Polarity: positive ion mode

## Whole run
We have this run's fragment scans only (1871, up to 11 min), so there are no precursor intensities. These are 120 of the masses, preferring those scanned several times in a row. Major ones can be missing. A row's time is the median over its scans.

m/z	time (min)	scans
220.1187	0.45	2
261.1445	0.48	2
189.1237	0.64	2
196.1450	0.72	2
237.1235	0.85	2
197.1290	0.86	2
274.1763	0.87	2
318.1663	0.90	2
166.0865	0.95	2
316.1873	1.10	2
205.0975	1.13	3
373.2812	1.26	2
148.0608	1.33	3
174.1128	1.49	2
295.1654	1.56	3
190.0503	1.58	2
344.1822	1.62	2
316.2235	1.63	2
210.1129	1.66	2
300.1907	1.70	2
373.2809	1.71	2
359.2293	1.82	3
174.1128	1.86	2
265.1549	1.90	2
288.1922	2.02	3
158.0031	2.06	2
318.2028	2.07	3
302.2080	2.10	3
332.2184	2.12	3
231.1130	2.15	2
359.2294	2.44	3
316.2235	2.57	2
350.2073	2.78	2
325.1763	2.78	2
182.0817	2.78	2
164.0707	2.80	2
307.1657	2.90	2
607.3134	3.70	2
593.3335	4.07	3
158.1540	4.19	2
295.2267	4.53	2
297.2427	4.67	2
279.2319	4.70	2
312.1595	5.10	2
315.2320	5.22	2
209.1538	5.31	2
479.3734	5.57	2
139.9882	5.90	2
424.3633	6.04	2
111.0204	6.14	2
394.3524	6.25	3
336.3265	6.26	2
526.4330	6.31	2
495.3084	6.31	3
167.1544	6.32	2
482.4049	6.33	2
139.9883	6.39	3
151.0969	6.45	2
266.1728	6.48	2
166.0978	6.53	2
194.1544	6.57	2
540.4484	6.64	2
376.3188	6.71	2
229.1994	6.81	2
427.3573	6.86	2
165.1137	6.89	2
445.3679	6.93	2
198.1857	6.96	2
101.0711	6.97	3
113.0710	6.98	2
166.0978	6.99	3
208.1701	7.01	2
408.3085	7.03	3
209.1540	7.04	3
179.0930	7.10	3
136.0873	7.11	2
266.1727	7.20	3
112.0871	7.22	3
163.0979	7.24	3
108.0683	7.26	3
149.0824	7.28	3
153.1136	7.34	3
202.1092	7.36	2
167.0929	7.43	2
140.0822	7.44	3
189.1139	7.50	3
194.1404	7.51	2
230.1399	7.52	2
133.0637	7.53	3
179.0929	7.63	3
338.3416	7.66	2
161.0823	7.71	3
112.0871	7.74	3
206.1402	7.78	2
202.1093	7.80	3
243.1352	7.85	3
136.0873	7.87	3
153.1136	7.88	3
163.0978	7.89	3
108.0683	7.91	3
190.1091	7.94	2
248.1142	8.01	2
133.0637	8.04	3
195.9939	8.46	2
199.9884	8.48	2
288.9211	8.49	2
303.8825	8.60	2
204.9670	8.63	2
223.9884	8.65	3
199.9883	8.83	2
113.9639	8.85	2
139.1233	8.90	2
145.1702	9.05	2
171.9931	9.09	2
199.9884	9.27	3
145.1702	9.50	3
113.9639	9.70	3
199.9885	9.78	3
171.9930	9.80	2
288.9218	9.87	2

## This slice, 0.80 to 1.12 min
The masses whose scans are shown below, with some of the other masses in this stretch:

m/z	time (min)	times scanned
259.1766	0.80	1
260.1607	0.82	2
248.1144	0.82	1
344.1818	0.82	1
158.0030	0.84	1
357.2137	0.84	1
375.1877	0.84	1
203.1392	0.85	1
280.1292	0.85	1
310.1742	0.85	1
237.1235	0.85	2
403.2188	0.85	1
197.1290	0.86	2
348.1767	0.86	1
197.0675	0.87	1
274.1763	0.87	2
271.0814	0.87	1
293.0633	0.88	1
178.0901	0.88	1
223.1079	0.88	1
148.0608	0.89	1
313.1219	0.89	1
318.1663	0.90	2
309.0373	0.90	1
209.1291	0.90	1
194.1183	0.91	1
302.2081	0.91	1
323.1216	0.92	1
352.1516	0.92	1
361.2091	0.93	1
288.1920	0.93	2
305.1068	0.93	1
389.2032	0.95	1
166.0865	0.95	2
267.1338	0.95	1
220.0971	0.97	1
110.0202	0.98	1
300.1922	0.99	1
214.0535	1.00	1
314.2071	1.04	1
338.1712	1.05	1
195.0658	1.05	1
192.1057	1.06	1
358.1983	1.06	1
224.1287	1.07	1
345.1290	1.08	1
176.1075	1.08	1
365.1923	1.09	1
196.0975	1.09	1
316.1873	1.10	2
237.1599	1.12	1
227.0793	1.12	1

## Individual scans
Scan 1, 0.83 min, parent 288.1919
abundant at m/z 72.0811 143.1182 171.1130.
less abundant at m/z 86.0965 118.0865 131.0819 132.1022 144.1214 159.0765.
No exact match. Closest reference: Leucylvaline, CC(C)CC(N)C(=O)NC(C(=O)O)C(C)C ([M+H]+ 231.1703), shifted by +57.0215 (+C2H3NO). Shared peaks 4, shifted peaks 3. Likely C13H25N3O4, observed as [M+H]+. Treat the relationship as a lead only.
Peak formulas, by exact mass:
- 72.0811 C4H10N+
- 86.0965 C5H12N+
- 118.0865 C5H12NO2+
- 131.0819 C5H11N2O2+
- 132.1022 C6H14NO2+
- 143.1182 C7H15N2O+

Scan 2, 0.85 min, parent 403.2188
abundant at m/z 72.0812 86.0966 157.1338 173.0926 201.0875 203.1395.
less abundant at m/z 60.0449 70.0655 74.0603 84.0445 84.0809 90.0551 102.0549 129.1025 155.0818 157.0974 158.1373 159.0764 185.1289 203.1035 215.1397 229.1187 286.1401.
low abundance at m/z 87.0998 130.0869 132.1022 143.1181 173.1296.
Ion C17H31N4O7+, likely [M+H]+ of C17H30N4O7; structure open.
Peak formulas, by exact mass:
- 60.0449 C2H6NO+
- 70.0655 C4H8N+
- 72.0812 C4H10N+
- 74.0603 C3H8NO+
- 84.0445 C4H6NO+
- 84.0809 C5H10N+
- 86.0966 C5H12N+
- 90.0551 C3H8NO2+
- 102.0549 C4H8NO2+
- 129.1025 C6H13N2O+
- 130.0869 C6H12NO2+
- 132.1022 C6H14NO2+
- 143.1181 C7H15N2O+
- 155.0818 C7H11N2O2+
- 157.0974 C7H13N2O2+
- 157.1338 C8H17N2O+
- 159.0764 C6H11N2O3+
- 173.0926 C7H13N2O3+
- 173.1296 C8H17N2O2+
- 185.1289 C9H17N2O2+
- 201.0875 C8H13N2O4+
- 203.1035 C8H15N2O4+
- 203.1395 C9H19N2O3+
- 215.1397 C10H19N2O3+
- 229.1187 C10H17N2O4+
- 286.1401 C12H20N3O5+

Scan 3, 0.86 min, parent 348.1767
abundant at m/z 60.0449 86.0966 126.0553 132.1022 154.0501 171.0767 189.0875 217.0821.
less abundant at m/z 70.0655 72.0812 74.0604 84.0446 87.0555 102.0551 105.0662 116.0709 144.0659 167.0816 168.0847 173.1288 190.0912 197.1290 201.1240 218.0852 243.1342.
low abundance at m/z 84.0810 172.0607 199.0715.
Ion C14H26N3O7+, likely [M+H]+ of C14H25N3O7; structure open. Likely class: Carboxylic acids and derivatives.
Peak formulas, by exact mass:
- 60.0449 C2H6NO+
- 70.0655 C4H8N+
- 72.0812 C4H10N+
- 74.0604 C3H8NO+
- 84.0446 C4H6NO+
- 84.0810 C5H10N+
- 86.0966 C5H12N+
- 87.0555 C3H7N2O+
- 102.0551 C4H8NO2+
- 105.0662 C3H9N2O2+
- 116.0709 C5H10NO2+
- 126.0553 C6H8NO2+
- 132.1022 C6H14NO2+
- 144.0659 C6H10NO3+
- 154.0501 C7H8NO3+
- 167.0816 C8H11N2O2+
- 171.0767 C7H11N2O3+
- 172.0607 C7H10NO4+
- 173.1288 C8H17N2O2+
- 189.0875 C7H13N2O4+
- 197.1290 C10H17N2O2+
- 199.0715 C8H11N2O4+
- 201.1240 C9H17N2O3+
- 217.0821 C8H13N2O5+
- 243.1342 C11H19N2O4+
Possible structures for C14H25N3O7 [M+H]+ (probability):
- 0.24 Ser-Glu-Leu, CC(C)CC(NC(=O)C(CCC(=O)O)NC(=O)C(N)CO)C(=O)O
- 0.07 Ser-Glu-Ile, CCC(C)C(NC(=O)C(CCC(=O)O)NC(=O)C(N)CO)C(=O)O
- 0.69 something else

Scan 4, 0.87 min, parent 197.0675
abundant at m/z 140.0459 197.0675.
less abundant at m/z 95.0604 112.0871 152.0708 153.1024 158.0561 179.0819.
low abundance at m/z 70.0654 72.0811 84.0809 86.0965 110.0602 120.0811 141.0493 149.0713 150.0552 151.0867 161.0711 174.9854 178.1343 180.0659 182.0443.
Ion C7H9N4O3+, likely [M+H]+ of C7H8N4O3; structure open.
Peak formulas, by exact mass:
- 70.0654 C4H8N+
- 95.0604 C5H7N2+
- 110.0602 C6H8NO+ loss of CHN3O2
- 140.0459 C5H6N3O2+ loss of C2H3NO
- 158.0561 C5H8N3O3+ loss of C2HN
- 197.0675 C7H9N4O3+ (precursor)
Possible structures for C7H8N4O3 [M+H]+ (probability):
- 0.27 1,7-dimethyluric acid, Cn1c(=O)[nH]c2[nH]c(=O)n(C)c2c1=O
- 0.04 1,9-dimethyluric acid, Cn1c(=O)[nH]c2c([nH]c(=O)n2C)c1=O
- 0.04 1,3-dimethyluric acid, Cn1c(=O)c2[nH]c(=O)[nH]c2n(C)c1=O
- 0.65 something else

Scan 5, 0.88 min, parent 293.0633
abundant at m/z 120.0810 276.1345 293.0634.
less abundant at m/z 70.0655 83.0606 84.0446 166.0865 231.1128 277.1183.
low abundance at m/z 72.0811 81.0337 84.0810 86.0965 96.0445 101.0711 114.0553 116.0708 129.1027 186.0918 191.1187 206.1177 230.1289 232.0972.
Fragments with one fitting formula: 129.1027 C6H13N2O+, 116.0708 C5H10NO2+, 114.0553 C5H8NO2+, 101.0711 C4H9N2O+, 96.0445 C5H6NO+, 86.0965 C5H12N+, 84.0810 C5H10N+, 84.0446 C4H6NO+, 83.0606 C4H7N2+, 81.0337 C5H5O+, 72.0811 C4H10N+, 70.0655 C4H8N+. Formula: undetermined. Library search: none.

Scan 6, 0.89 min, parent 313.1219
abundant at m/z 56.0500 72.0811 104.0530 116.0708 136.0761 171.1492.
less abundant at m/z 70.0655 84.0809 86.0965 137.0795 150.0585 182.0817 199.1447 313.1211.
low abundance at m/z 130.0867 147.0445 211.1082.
[M+H]+ of C14H20N2O4S; probably Tyr-Met, CSCCC(NC(=O)C(N)Cc1ccc(O)cc1)C(=O)O or a near isomer. Likely class: Carboxylic acids and derivatives.
Peak formulas, by exact mass:
- 56.0500 C3H6N+
- 70.0655 C4H8N+
- 72.0811 C4H10N+
- 84.0809 C5H10N+
- 86.0965 C5H12N+
- 104.0530 C4H10NS+
- 116.0708 C5H10NO2+
- 130.0867 C6H12NO2+
- 136.0761 C8H10NO+
- 147.0445 C9H7O2+
- 150.0585 C5H12NO2S+
- 182.0817 C9H12NO3+
- 199.1447 C10H19N2O2+
- 211.1082 C10H15N2O3+
- 313.1211 C14H21N2O4S+ (precursor)

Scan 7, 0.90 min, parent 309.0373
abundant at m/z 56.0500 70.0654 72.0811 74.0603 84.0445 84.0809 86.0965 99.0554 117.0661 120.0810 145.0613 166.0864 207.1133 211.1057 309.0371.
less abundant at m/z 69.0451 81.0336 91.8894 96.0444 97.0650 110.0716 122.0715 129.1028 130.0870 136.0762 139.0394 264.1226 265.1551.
Fragments with one fitting formula: 145.0613 C5H9N2O3+, 139.0394 C7H7O3+, 122.0715 C6H8N3+, 117.0661 C4H9N2O2+, 99.0554 C4H7N2O+, 97.0650 C6H9O+, 96.0444 C5H6NO+, 86.0965 C5H12N+, 84.0809 C5H10N+, 84.0445 C4H6NO+, 81.0336 C5H5O+, 74.0603 C3H8NO+, 72.0811 C4H10N+, 70.0654 C4H8N+, 69.0451 C3H5N2+, 56.0500 C3H6N+. Formula: undetermined. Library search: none.

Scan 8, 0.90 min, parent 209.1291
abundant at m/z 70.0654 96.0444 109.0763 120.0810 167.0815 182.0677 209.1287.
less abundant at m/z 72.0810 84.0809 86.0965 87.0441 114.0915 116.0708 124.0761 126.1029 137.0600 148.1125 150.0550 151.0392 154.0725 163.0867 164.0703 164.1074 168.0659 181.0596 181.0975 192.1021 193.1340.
Best ion formula, uncertain: C11H17N2O2+. A better scan would help confirm this.
Peak formulas, by exact mass:
- 70.0654 C4H8N+
- 72.0810 C4H10N+
- 84.0809 C5H10N+
- 86.0965 C5H12N+
- 87.0441 C4H7O2+
- 96.0444 C5H6NO+
- 109.0763 C6H9N2+
- 114.0915 C6H12NO+ loss of C5H5NO
- 116.0708 C5H10NO2+ loss of C6H7N
- 120.0810 C8H10N+ loss of C3H7NO2
- 124.0761 C7H10NO+ loss of C4H7NO
- 137.0600 C8H9O2+ loss of C3H8N2
- 148.1125 C10H14N+ loss of CH3NO2
- 150.0550 C8H8NO2+ loss of C3H9N
- 163.0867 C9H11N2O+ loss of C2H6O
- 164.0703 C9H10NO2+ loss of C2H7N
- 164.1074 C10H14NO+ loss of CH3NO
- 167.0815 C8H11N2O2+ loss of C3H6
- 181.0975 C9H13N2O2+ loss of C2H4
- 192.1021 C11H14NO2+ loss of NH3
- 209.1287 C11H17N2O2+ (precursor)

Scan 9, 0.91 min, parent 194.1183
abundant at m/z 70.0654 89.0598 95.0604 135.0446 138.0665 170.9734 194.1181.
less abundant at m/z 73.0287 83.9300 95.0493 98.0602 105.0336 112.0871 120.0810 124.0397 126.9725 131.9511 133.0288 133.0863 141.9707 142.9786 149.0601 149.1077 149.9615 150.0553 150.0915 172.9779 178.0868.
Best ion formula, uncertain: C11H16NO2+. A better scan would help confirm this.
Peak formulas, by exact mass:
- 70.0654 C4H8N+
- 73.0287 C3H5O2+
- 95.0493 C6H7O+ loss of C5H9NO
- 98.0602 C5H8NO+ loss of C6H8O
- 105.0336 C7H5O+ loss of C4H11NO
- 120.0810 C8H10N+ loss of C3H6O2
- 124.0397 C6H6NO2+ loss of C5H10
- 135.0446 C8H7O2+ loss of C3H9N
- 149.0601 C9H9O2+ loss of C2H7N
- 150.0553 C8H8NO2+ loss of C3H8
- 150.0915 C9H12NO+ loss of C2H4O
- 178.0868 C10H12NO2+ loss of CH4
- 194.1181 C11H16NO2+ (precursor)

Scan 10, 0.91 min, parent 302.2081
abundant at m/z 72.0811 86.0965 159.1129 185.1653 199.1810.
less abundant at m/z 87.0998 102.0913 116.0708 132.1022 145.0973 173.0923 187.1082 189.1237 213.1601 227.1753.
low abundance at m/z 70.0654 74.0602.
[M+H]+ of C14H27N3O4; a weak lead is Val-Ala-Ile, CCC(C)C(NC(=O)C(C)NC(=O)C(N)C(C)C)C(=O)O or something close to it. Likely class: Polypeptides.
Peak formulas, by exact mass:
- 70.0654 C4H8N+
- 72.0811 C4H10N+
- 74.0602 C3H8NO+
- 86.0965 C5H12N+
- 102.0913 C5H12NO+
- 116.0708 C5H10NO2+
- 132.1022 C6H14NO2+
- 145.0973 C6H13N2O2+
- 159.1129 C7H15N2O2+
- 173.0923 C7H13N2O3+
- 185.1653 C10H21N2O+
- 187.1082 C8H15N2O3+
- 189.1237 C8H17N2O3+
- 199.1810 C11H23N2O+
- 213.1601 C11H21N2O2+ loss of C3H7NO2
- 227.1753 C12H23N2O2+ loss of C2H5NO2

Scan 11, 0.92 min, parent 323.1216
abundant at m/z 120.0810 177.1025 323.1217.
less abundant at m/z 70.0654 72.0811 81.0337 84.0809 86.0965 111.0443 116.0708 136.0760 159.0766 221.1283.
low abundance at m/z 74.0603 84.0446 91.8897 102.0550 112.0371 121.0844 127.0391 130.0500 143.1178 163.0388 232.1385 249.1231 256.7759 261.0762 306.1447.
Best ion formula, uncertain: C13H20N2NaO6+. This ion alone may not settle the call.
Peak formulas, by exact mass:
- 70.0654 C4H8N+
- 72.0811 C4H10N+
- 74.0603 C3H8NO+
- 81.0337 C5H5O+
- 84.0446 C4H6NO+
- 84.0809 C5H10N+
- 86.0965 C5H12N+
- 102.0550 C4H8NO2+
- 111.0443 C6H7O2+
- 112.0371 C3H7NNaO2+
- 116.0708 C5H10NO2+
- 120.0810 C8H10N+
- 127.0391 C6H7O3+
- 130.0500 C5H8NO3+
- 136.0760 C8H10NO+
- 143.1178 C7H15N2O+
- 159.0766 C6H11N2O3+
- 163.0388 C9H7O3+
- 177.1025 C10H13N2O+
- 221.1283 C12H17N2O2+
- 249.1231 C13H17N2O3+
- 323.1217 C13H20N2NaO6+ (precursor)

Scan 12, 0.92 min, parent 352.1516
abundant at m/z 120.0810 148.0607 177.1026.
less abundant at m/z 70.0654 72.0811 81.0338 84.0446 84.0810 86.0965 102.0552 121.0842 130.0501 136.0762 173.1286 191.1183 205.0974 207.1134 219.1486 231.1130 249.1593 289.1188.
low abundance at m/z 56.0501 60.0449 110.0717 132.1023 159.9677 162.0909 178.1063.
Ion C16H22N3O6+, likely [M+H]+ of C16H21N3O6; structure open.
Peak formulas, by exact mass:
- 56.0501 C3H6N+
- 60.0449 C2H6NO+
- 70.0654 C4H8N+
- 72.0811 C4H10N+
- 81.0338 C5H5O+
- 84.0446 C4H6NO+
- 84.0810 C5H10N+
- 86.0965 C5H12N+
- 102.0552 C4H8NO2+
- 110.0717 C5H8N3+
- 120.0810 C8H10N+
- 130.0501 C5H8NO3+
- 132.1023 C6H14NO2+
- 136.0762 C8H10NO+
- 148.0607 C5H10NO4+
- 162.0909 C10H12NO+
- 173.1286 C8H17N2O2+
- 177.1026 C10H13N2O+
- 191.1183 C11H15N2O+
- 205.0974 C11H13N2O2+
- 207.1134 C11H15N2O2+
- 219.1486 C13H19N2O+
- 231.1130 C13H15N2O2+
- 249.1593 C14H21N2O2+
- 289.1188 C15H17N2O4+ loss of CH5NO2
Possible structures for C16H21N3O6 [M+H]+ (probability):
- 0.06 Gly-Phe-Glu, NCC(=O)NC(Cc1ccccc1)C(=O)NC(CCC(=O)O)C(=O)O
- 0.05 Phe-Gly-Glu, NC(Cc1ccccc1)C(=O)NCC(=O)NC(CCC(=O)O)C(=O)O
- 0.89 something else

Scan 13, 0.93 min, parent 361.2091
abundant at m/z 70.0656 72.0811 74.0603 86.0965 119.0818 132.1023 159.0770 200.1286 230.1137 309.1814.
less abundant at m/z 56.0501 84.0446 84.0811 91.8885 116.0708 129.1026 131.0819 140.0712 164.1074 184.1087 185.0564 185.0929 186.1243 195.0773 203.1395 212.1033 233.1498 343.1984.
Ion C15H29N4O6+, likely [M+H]+ of C15H28N4O6; structure open.
Peak formulas, by exact mass:
- 56.0501 C3H6N+
- 70.0656 C4H8N+
- 72.0811 C4H10N+
- 74.0603 C3H8NO+
- 84.0446 C4H6NO+
- 84.0811 C5H10N+
- 86.0965 C5H12N+
- 116.0708 C5H10NO2+
- 119.0818 C4H11N2O2+
- 129.1026 C6H13N2O+
- 131.0819 C5H11N2O2+
- 132.1023 C6H14NO2+
- 140.0712 C7H10NO2+
- 159.0770 C6H11N2O3+
- 164.1074 C10H14NO+
- 184.1087 C8H14N3O2+
- 185.0564 C7H9N2O4+
- 185.0929 C8H13N2O3+
- 186.1243 C8H16N3O2+
- 195.0773 C9H11N2O3+
- 200.1286 C10H18NO3+
- 203.1395 C9H19N2O3+
- 212.1033 C9H14N3O3+
- 230.1137 C9H16N3O4+
- 233.1498 C10H21N2O4+
- 343.1984 C15H27N4O5+ loss of H2O
Possible structures for C15H28N4O6 [M+H]+ (probability):
- 0.17 Thr-Gln-Leu, CC(C)CC(NC(=O)C(CCC(N)=O)NC(=O)C(N)C(C)O)C(=O)O
- 0.09 Thr-Gln-Ile, CCC(C)C(NC(=O)C(CCC(N)=O)NC(=O)C(N)C(C)O)C(=O)O
- 0.74 something else

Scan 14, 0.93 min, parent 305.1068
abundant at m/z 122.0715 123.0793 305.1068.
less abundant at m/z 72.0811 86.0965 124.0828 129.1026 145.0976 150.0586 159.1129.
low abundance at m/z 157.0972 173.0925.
Composition C14H17N4O2S+; not identified further. Likely class: Diazines.
Peak formulas, by exact mass:
- 72.0811 C4H10N+
- 86.0965 C5H12N+
- 122.0715 C6H8N3+
- 123.0793 C6H9N3+•
- 129.1026 C6H13N2O+
- 145.0976 C6H13N2O2+
- 150.0586 C5H12NO2S+
- 157.0972 C7H13N2O2+
- 305.1068 C14H17N4O2S+ (precursor)
Possible structures for C14H17N4O2S [M]+ (probability):
- 0.09 Cc1ncc(C[n+]2csc(CCOC=C=O)c2C)c(N)n1 (in silico)
- 0.09 CC(=O)Nc1nc(C)ncc1C[n+]1csc(CC=O)c1C (in silico)
- 0.82 something else

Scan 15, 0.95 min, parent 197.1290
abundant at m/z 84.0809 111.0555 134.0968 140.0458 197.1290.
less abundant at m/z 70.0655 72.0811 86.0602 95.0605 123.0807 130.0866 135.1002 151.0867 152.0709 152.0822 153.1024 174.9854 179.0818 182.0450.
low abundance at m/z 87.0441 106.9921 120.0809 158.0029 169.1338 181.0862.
Tentatively alpha-Amino-1H-pyrrole-1-hexanoic acid, NC(CCCCn1cccc1)C(=O)O (C10H16N2O2, [M+H]+). Likely class: Carboxylic acids and derivatives.
Peak formulas, by exact mass:
- 70.0655 C4H8N+
- 72.0811 C4H10N+
- 84.0809 C5H10N+
- 86.0602 C4H8NO+
- 87.0441 C4H7O2+
- 95.0605 C5H7N2+
- 111.0555 C5H7N2O+ loss of C5H10O
- 120.0809 C8H10N+ loss of C2H7NO2
- 123.0807 C8H11O+ loss of C2H6N2O
- 130.0866 C6H12NO2+ loss of C4H5N
- 134.0968 C9H12N+ loss of CH5NO2
- 151.0867 C8H11N2O+ loss of C2H6O
- 152.0709 C8H10NO2+ loss of C2H7N
- 153.1024 C8H13N2O+ loss of C2H4O
- 169.1338 C9H17N2O+ loss of CO
- 197.1290 C10H17N2O2+ (precursor)
Possible structures for C10H16N2O2 [M+H]+ (probability):
- 0.62 alpha-Amino-1H-pyrrole-1-hexanoic acid, NC(CCCCn1cccc1)C(=O)O
- 0.38 something else

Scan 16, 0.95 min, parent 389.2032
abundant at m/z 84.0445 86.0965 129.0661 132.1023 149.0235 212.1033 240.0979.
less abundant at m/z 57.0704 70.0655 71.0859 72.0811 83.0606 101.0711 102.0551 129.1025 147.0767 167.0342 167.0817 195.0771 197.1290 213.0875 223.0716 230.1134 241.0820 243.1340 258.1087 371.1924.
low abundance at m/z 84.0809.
Ion C16H29N4O7+, likely [M+H]+ of C16H28N4O7; structure open.
Peak formulas, by exact mass:
- 57.0704 C4H9+
- 70.0655 C4H8N+
- 71.0859 C5H11+
- 72.0811 C4H10N+
- 83.0606 C4H7N2+
- 84.0445 C4H6NO+
- 84.0809 C5H10N+
- 86.0965 C5H12N+
- 101.0711 C4H9N2O+
- 102.0551 C4H8NO2+
- 129.0661 C5H9N2O2+
- 129.1025 C6H13N2O+
- 132.1023 C6H14NO2+
- 147.0767 C5H11N2O3+
- 149.0235 C8H5O3+
- 167.0342 C8H7O4+
- 167.0817 C8H11N2O2+
- 195.0771 C9H11N2O3+
- 197.1290 C10H17N2O2+
- 212.1033 C9H14N3O3+
- 213.0875 C9H13N2O4+
- 230.1134 C9H16N3O4+
- 240.0979 C10H14N3O4+
- 241.0820 C10H13N2O5+
- 243.1340 C11H19N2O4+
- 258.1087 C10H16N3O5+
- 371.1924 C16H27N4O6+ loss of H2O
Possible structures for C16H28N4O7 [M+H]+ (probability):
- 0.18 Glu-Gln-Leu, CC(C)CC(NC(=O)C(CCC(N)=O)NC(=O)C(N)CCC(=O)O)C(=O)O
- 0.06 Gln-Glu-Leu, CC(C)CC(NC(=O)C(CCC(=O)O)NC(=O)C(N)CCC(N)=O)C(=O)O
- 0.04 Glu-Gln-Ile, CCC(C)C(NC(=O)C(CCC(N)=O)NC(=O)C(N)CCC(=O)O)C(=O)O
- 0.72 something else

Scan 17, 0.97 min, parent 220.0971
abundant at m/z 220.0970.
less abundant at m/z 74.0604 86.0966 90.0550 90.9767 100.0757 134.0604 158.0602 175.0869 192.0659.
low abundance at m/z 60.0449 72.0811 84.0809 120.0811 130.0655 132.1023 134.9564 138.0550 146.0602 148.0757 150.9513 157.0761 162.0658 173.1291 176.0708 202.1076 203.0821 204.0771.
Best ion formula, uncertain: C12H14NO3+. A better scan would help confirm this.
Peak formulas, by exact mass:
- 60.0449 C2H6NO+
- 72.0811 C4H10N+
- 74.0604 C3H8NO+
- 84.0809 C5H10N+
- 90.0550 C3H8NO2+
- 100.0757 C5H10NO+
- 120.0811 C8H10N+
- 130.0655 C9H8N+ loss of C3H6O3
- 134.0604 C8H8NO+ loss of C4H6O2
- 138.0550 C7H8NO2+ loss of C5H6O
- 146.0602 C9H8NO+ loss of C3H6O2
- 148.0757 C9H10NO+ loss of C3H4O2
- 158.0602 C10H8NO+ loss of C2H6O2
- 176.0708 C10H10NO2+ loss of C2H4O
- 192.0659 C10H10NO3+ loss of C2H4
- 220.0970 C12H14NO3+ (precursor)

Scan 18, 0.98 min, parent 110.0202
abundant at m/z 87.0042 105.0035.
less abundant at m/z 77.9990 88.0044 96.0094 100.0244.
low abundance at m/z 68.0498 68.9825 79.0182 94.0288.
Reads as inorganic or metal-containing ion.

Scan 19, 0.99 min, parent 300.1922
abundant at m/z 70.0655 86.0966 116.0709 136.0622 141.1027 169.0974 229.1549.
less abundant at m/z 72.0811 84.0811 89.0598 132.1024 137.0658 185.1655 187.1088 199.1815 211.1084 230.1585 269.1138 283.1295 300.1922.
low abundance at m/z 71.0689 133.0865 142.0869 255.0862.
[M+H]+ of C14H25N3O4; a weak lead is Ala-Pro-Ile, CCC(C)C(NC(=O)C1CCCN1C(=O)C(C)N)C(=O)O or something close to it.
Peak formulas, by exact mass:
- 70.0655 C4H8N+
- 72.0811 C4H10N+
- 84.0811 C5H10N+
- 86.0966 C5H12N+
- 116.0709 C5H10NO2+
- 132.1024 C6H14NO2+
- 141.1027 C7H13N2O+
- 142.0869 C7H12NO2+
- 169.0974 C8H13N2O2+
- 185.1655 C10H21N2O+
- 187.1088 C8H15N2O3+
- 199.1815 C11H23N2O+
- 211.1084 C10H15N2O3+ loss of C4H11NO
- 229.1549 C11H21N2O3+ loss of C3H5NO
- 300.1922 C14H26N3O4+ (precursor)
Possible structures for C14H25N3O4 [M+H]+ (probability):
- 0.10 Ala-Pro-Ile, CCC(C)C(NC(=O)C1CCCN1C(=O)C(C)N)C(=O)O
- 0.05 Ala-Pro-Leu, CC(C)CC(NC(=O)C1CCCN1C(=O)C(C)N)C(=O)O
- 0.85 something else

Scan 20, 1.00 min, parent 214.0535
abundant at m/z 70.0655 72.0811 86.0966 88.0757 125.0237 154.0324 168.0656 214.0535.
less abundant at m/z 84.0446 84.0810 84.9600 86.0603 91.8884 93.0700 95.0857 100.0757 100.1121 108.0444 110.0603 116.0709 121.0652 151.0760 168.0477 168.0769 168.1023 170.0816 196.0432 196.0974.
Best ion formula, uncertain: C9H12NO3S+. The call may need more than this one scan.
Peak formulas, by exact mass:
- 70.0655 C4H8N+
- 84.0446 C4H6NO+
- 84.0810 C5H10N+
- 86.0603 C4H8NO+
- 93.0700 C7H9+
- 95.0857 C7H11+
- 100.0757 C5H10NO+
- 108.0444 C6H6NO+
- 110.0603 C6H8NO+
- 116.0709 C5H10NO2+ loss of C4H2OS
- 121.0652 C8H9O+ loss of CH3NO2S
- 125.0237 C6H5O3+ loss of C3H7NS
- 151.0760 C9H11O2+ loss of HNOS
- 154.0324 C7H8NOS+ loss of C2H4O2
- 168.0477 C8H10NOS+ loss of CH2O2
- 168.0656 C8H10NO3+ loss of CH2S
- 170.0816 C8H12NO3+ loss of CS
- 196.0432 C9H10NO2S+ loss of H2O
- 214.0535 C9H12NO3S+ (precursor)
Possible structures for C9H11NO3S [M+H]+ (probability):
- 0.46 N-(4-hydroxy-3-methylsulfinylphenyl)acetamide, CC(=O)Nc1ccc(O)c(S(C)=O)c1
- 0.54 something else

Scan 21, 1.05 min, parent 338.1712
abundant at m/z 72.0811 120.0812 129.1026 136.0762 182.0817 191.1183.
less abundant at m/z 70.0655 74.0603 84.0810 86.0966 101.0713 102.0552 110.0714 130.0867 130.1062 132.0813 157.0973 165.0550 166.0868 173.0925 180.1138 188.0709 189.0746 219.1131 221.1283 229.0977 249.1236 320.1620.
Ion C16H24N3O5+, likely [M+H]+ of C16H23N3O5; structure open.
Peak formulas, by exact mass:
- 70.0655 C4H8N+
- 72.0811 C4H10N+
- 74.0603 C3H8NO+
- 84.0810 C5H10N+
- 86.0966 C5H12N+
- 101.0713 C4H9N2O+
- 102.0552 C4H8NO2+
- 110.0714 C5H8N3+
- 120.0812 C8H10N+
- 129.1026 C6H13N2O+
- 130.0867 C6H12NO2+
- 132.0813 C9H10N+
- 136.0762 C8H10NO+
- 157.0973 C7H13N2O2+
- 165.0550 C9H9O3+
- 166.0868 C9H12NO2+
- 173.0925 C7H13N2O3+
- 180.1138 C9H14N3O+
- 182.0817 C9H12NO3+
- 188.0709 C11H10NO2+
- 191.1183 C11H15N2O+
- 219.1131 C12H15N2O2+
- 221.1283 C12H17N2O2+
- 229.0977 C13H13N2O2+
- 249.1236 C13H17N2O3+ loss of C3H7NO2
- 320.1620 C16H22N3O4+ loss of H2O
Possible structures for C16H23N3O5 [M+H]+ (probability):
- 0.19 Gly-Val-Tyr, CC(C)C(NC(=O)CN)C(=O)NC(Cc1ccc(O)cc1)C(=O)O
- 0.04 Val-Gly-Tyr, CC(C)C(N)C(=O)NCC(=O)NC(Cc1ccc(O)cc1)C(=O)O
- 0.77 something else

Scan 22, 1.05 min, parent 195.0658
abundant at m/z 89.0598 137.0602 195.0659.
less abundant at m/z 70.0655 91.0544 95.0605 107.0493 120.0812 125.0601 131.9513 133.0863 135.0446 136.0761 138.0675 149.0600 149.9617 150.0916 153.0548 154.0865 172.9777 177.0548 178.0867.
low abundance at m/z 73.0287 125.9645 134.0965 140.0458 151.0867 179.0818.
Ion C10H11O4+, likely [M+H]+ of C10H10O4; structure open.
Peak formulas, by exact mass:
- 73.0287 C3H5O2+
- 91.0544 C7H7+
- 107.0493 C7H7O+ loss of C3H4O3
- 125.0601 C7H9O2+ loss of C3H2O2
- 135.0446 C8H7O2+ loss of C2H4O2
- 137.0602 C8H9O2+ loss of C2H2O2
- 149.0600 C9H9O2+ loss of CH2O2
- 153.0548 C8H9O3+ loss of C2H2O
- 177.0548 C10H9O3+ loss of H2O
- 195.0659 C10H11O4+ (precursor)

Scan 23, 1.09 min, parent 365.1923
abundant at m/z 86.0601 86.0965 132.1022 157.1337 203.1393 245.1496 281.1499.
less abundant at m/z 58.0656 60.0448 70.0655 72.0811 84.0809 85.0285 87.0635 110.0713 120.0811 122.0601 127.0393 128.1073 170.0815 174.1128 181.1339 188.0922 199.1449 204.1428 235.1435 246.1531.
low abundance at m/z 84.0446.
Ion C15H29N2O8+, likely [M+H]+ of C15H28N2O8; structure open. Likely class: Carboxylic acids and derivatives.
Peak formulas, by exact mass:
- 58.0656 C3H8N+
- 60.0448 C2H6NO+
- 70.0655 C4H8N+
- 72.0811 C4H10N+
- 84.0446 C4H6NO+
- 84.0809 C5H10N+
- 85.0285 C4H5O2+
- 86.0601 C4H8NO+
- 86.0965 C5H12N+
- 120.0811 C8H10N+
- 122.0601 C7H8NO+
- 127.0393 C6H7O3+
- 128.1073 C7H14NO+
- 132.1022 C6H14NO2+
- 157.1337 C8H17N2O+
- 170.0815 C8H12NO3+
- 174.1128 C8H16NO3+
- 181.1339 C10H17N2O+
- 188.0922 C8H14NO4+
- 199.1449 C10H19N2O2+
- 203.1393 C9H19N2O3+
- 235.1435 C13H19N2O2+
- 245.1496 C11H21N2O4+
- 281.1499 C14H21N2O4+

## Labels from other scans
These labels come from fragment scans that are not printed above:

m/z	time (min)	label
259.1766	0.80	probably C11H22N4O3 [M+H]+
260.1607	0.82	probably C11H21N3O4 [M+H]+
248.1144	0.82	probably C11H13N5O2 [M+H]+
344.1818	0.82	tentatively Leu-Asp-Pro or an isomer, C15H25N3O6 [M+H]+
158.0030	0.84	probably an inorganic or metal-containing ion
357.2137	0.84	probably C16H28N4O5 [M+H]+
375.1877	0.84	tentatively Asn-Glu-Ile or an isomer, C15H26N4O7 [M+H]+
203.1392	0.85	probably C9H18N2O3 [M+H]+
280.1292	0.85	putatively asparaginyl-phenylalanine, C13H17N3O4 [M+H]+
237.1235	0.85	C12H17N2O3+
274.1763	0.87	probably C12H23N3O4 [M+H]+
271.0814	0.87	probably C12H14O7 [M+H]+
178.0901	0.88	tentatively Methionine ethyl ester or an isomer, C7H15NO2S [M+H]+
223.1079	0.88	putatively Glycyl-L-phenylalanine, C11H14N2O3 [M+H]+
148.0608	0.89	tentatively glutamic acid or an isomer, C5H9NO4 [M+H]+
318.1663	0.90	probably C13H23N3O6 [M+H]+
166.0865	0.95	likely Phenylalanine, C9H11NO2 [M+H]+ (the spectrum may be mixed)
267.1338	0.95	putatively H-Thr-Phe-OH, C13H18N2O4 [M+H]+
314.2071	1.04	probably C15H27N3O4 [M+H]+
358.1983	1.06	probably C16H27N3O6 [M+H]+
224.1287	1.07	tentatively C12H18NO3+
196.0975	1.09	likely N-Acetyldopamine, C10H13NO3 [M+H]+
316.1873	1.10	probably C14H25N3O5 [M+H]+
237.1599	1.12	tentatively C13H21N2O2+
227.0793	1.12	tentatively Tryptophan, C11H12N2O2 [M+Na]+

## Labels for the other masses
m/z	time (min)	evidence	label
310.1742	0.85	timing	probably [M+Na]+ of the molecule that gives 288.1920 (C13H25N3O4)
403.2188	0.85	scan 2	probably C17H30N4O7 [M+H]+
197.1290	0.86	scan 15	tentatively alpha-Amino-1H-pyrrole-1-hexanoic acid, C10H16N2O2 [M+H]+
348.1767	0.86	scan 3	probably C14H25N3O7 [M+H]+
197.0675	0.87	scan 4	probably C7H8N4O3 [M+H]+
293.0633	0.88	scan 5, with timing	probably [M+Na]+ of the molecule that gives 271.0814 (C12H14O7)
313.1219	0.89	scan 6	likely Tyr-Met or an isomer, C14H20N2O4S [M+H]+
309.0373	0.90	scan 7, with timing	probably [M+K]+ of the molecule that gives 271.0814 (C12H14O7)
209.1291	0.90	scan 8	tentatively C11H17N2O2+
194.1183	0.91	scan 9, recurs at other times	tentatively C11H16NO2+ (perhaps background, or a peak's tail)
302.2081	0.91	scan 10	tentatively Val-Ala-Ile or an isomer, C14H27N3O4 [M+H]+
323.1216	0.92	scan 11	tentatively C13H20N2NaO6+
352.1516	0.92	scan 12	probably C16H21N3O6 [M+H]+
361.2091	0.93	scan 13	probably C15H28N4O6 [M+H]+
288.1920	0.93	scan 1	probably C13H25N3O4 [M+H]+
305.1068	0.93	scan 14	C14H17N4O2S+
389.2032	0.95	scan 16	probably C16H28N4O7 [M+H]+
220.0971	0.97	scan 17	tentatively C12H14NO3+
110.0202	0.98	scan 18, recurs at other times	probably an inorganic or metal-containing ion (perhaps background, or a peak's tail)
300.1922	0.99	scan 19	tentatively Ala-Pro-Ile or an isomer, C14H25N3O4 [M+H]+
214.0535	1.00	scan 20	tentatively C9H12NO3S+
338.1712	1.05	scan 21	probably C16H23N3O5 [M+H]+
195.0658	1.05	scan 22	probably C10H10O4 [M+H]+
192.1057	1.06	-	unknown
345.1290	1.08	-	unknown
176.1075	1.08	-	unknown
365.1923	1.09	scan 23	probably C15H28N2O8 [M+H]+

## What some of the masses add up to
- At 0.87 min, 3 masses probably come from one molecule, C12H14O7: 271.0814 [M+H]+, 293.0633 [M+Na]+ and 309.0373 [M+K]+.
- At 0.93 min, 2 masses probably come from one molecule, C13H25N3O4: 288.1920 [M+H]+ and 310.1742 [M+Na]+.